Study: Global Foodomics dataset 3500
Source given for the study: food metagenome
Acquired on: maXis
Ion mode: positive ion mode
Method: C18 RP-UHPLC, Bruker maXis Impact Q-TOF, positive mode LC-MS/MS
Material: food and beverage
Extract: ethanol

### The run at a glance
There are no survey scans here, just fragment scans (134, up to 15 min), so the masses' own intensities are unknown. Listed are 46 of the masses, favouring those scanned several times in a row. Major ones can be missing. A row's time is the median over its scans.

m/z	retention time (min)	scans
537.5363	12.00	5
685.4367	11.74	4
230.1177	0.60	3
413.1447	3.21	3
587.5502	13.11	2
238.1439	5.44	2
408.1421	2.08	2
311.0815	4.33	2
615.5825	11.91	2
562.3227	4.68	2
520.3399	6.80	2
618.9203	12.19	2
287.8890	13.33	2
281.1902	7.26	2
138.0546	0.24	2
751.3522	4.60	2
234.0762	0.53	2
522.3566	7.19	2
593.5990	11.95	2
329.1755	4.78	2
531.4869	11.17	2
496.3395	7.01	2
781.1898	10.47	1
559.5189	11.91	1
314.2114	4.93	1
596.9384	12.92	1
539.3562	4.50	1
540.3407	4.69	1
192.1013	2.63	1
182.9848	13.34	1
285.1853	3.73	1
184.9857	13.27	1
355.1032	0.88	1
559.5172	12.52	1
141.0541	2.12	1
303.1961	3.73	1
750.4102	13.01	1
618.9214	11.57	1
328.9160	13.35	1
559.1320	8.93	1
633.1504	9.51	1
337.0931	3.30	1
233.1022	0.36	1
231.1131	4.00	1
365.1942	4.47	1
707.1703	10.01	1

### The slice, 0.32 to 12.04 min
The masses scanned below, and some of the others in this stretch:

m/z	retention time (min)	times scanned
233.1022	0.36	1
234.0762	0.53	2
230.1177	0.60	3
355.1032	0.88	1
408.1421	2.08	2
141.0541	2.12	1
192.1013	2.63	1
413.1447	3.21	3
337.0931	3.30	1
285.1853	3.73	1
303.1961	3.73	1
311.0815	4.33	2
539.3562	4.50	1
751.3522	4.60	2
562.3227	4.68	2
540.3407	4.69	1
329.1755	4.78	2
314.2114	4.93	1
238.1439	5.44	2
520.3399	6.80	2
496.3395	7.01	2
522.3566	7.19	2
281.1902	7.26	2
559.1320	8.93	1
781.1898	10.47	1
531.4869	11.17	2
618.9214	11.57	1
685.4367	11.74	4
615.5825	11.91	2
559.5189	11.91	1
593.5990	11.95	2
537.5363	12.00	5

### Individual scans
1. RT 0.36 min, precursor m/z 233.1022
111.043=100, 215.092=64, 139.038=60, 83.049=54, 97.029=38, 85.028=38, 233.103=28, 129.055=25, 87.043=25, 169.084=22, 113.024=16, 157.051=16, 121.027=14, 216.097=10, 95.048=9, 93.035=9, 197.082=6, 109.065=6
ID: Precursor loses H2O to 215.092, C6H10O4 to 87.043. Fragments: 215.092 C10H15O5+, 139.038 C7H7O3+, 111.043 C6H7O2+, 83.049 C5H7O+. C10H17O6+; most likely C10H16O6 as [M+H]+. No structure assigned. Estimated probability 0.87.
Chance of each structure for C10H16O6 [M+H]+: CC(O)C1OC(=O)C(O)C2OC(C)(C)OC12: 0.07; CC1(C)OC2CC(O)(C(=O)O)CC(O)C2O1 (in silico): 0.04; something else: 0.89

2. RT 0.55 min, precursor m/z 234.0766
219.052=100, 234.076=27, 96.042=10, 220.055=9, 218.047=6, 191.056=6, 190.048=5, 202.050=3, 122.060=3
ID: Best ion formula, uncertain: C12H12NO4+. Estimated probability 0.67.
Chance of each structure for C12H11NO4 [M+H]+: Casimiroin, COc1cc(=O)n(C)c2c3c(ccc12)OCO3: 0.23; something else: 0.77

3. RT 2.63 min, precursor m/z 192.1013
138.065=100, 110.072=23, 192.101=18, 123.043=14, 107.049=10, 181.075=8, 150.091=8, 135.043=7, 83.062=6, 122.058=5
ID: Composition C11H14NO2+; not identified further. A better scan would help confirm this. Some main peaks are unassigned, so the spectrum may be mixed.

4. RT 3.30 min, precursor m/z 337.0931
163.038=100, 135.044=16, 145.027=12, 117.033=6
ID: Fragment formulas: 163.038 C9H7O3+, 145.027 C9H5O2+, 135.044 C8H7O2+. C16H17O8+; most likely C16H16O8 as [M+H]+. No structure assigned. Estimated probability 0.81.
Chance of each structure for C16H16O8 [M+H]+: Dactylifric acid, O=C(C=Cc1ccc(O)c(O)c1)OC1C=C(C(=O)O)CC(O)C1O: 0.14; 3-Caffeoylquinic acid lactone, O=C(C=Cc1ccc(O)c(O)c1)OC1CC2(O)CC(OC2=O)C1O: 0.09; 4-o-caffeoylshikimic acid, O=C(C=Cc1ccc(O)c(O)c1)OC1C(O)C=C(C(=O)O)CC1O: 0.07; O=C(C=Cc1ccc(O)c(O)c1)OC12CC(O)C(O)C(C1)OC2=O: 0.05; something else: 0.65

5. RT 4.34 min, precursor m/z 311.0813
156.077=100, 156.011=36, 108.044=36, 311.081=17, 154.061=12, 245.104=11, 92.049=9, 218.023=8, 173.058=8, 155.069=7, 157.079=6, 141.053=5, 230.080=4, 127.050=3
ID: Assigned ions: 156.077 C6H10N3O2+, 156.011 C6H6NO2S+. [M+H]+ of C12H14N4O4S, probably Sulfadimethoxine, COc1cc(NS(=O)(=O)c2ccc(N)cc2)nc(OC)n1. Estimated probability 0.79.
Chance of each structure for C12H14N4O4S [M+H]+: Sulfadimethoxine, COc1cc(NS(=O)(=O)c2ccc(N)cc2)nc(OC)n1: 0.79; sulphamoprine, COc1cc(OC)nc(NS(=O)(=O)c2ccc(N)cc2)n1: 0.09; Sulfadoxine, COc1ncnc(NS(=O)(=O)c2ccc(N)cc2)c1OC: 0.05; something else: 0.07

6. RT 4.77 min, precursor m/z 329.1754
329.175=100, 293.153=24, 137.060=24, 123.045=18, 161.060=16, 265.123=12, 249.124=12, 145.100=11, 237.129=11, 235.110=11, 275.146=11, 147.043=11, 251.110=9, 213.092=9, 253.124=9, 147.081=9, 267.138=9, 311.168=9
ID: Precursor loses 2 H2O to 293.153. Best ion formula, uncertain: C20H25O4+. A better scan would help confirm this.

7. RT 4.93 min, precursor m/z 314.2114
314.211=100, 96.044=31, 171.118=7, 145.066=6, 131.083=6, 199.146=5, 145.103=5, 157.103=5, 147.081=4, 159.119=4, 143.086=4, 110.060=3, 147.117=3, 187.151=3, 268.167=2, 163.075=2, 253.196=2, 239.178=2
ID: Fragments with one fitting formula: 147.117 C11H15+, 110.060 C6H8NO+, 96.044 C5H6NO+. Candidate ion formulas, none certain: C20H28NO2+, score 0.31. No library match.

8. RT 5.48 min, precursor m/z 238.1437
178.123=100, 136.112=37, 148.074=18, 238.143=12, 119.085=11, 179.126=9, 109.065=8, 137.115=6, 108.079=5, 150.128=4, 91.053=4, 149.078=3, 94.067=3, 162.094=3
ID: Precursor loses C2H4O2 to 178.123. C13H20NO3+; most likely C13H19NO3 as [M+H]+. No structure assigned. A better scan would help confirm this. Estimated probability 0.82.

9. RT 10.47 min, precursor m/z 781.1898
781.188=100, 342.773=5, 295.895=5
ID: Likely siloxane background ion. A better scan would help confirm this. Estimated probability 0.93.

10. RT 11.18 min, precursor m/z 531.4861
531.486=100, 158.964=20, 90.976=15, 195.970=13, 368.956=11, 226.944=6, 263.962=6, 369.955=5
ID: Composition C32H64N2NaO2+; not identified further. Another ion of the same compound would help confirm this.

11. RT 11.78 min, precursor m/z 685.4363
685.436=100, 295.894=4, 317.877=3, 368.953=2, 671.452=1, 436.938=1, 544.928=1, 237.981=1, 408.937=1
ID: Composition C42H63NaO4P+; not identified further. Another ion of the same compound would help confirm this.

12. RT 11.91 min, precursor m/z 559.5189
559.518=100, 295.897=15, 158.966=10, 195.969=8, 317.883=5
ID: Likely inorganic or metal-containing ion. Estimated probability 0.80.

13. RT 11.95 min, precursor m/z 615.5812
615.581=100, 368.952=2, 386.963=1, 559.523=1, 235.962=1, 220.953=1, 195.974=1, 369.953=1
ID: Likely inorganic or metal-containing ion. Estimated probability 0.65.

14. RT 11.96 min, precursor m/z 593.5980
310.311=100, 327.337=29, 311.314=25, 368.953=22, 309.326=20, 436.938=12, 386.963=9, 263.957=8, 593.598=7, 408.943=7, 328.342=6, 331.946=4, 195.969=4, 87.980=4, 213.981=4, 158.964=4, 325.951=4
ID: Composition C38H77N2O2+; not identified further. A better scan would help confirm this.

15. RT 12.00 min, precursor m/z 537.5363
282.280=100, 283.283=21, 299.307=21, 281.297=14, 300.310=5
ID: Composition C34H69N2O2+; not identified further. A better scan would help confirm this.

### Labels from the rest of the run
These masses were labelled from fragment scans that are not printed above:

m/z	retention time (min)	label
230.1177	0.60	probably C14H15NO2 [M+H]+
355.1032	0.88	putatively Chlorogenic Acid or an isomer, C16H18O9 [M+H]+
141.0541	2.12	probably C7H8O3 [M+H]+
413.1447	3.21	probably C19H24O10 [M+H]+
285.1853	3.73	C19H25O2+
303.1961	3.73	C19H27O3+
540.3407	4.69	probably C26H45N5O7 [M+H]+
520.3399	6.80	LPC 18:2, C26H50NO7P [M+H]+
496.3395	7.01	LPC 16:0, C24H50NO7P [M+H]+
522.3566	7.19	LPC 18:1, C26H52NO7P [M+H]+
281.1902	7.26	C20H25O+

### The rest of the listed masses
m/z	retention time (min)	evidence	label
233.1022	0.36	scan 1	probably C10H16O6 [M+H]+
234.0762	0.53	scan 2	tentatively C12H12NO4+
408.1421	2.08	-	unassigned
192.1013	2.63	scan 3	probably C11H14NO2+ (the spectrum may be mixed)
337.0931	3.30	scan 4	probably C16H16O8 [M+H]+
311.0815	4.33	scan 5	likely Sulfadimethoxine, C12H14N4O4S [M+H]+, often an added standard
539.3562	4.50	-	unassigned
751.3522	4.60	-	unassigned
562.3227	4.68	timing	probably [M+Na]+ of the molecule that gives 540.3407 (C26H45N5O7)
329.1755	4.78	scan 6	tentatively C20H25O4+
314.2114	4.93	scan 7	unassigned
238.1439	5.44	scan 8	probably C13H19NO3 [M+H]+
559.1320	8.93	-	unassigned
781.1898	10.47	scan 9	probably a siloxane background ion
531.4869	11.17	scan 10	probably C32H64N2NaO2+
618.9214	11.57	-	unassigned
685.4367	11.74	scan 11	probably C42H63NaO4P+
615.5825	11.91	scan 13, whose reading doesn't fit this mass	unassigned
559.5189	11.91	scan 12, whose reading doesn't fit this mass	unassigned
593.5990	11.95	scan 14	probably C38H77N2O2+
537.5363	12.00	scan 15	probably C34H69N2O2+

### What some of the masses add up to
- At 4.69 min, 2 masses probably come from one molecule, C26H45N5O7: 540.3407 [M+H]+ and 562.3227 [M+Na]+.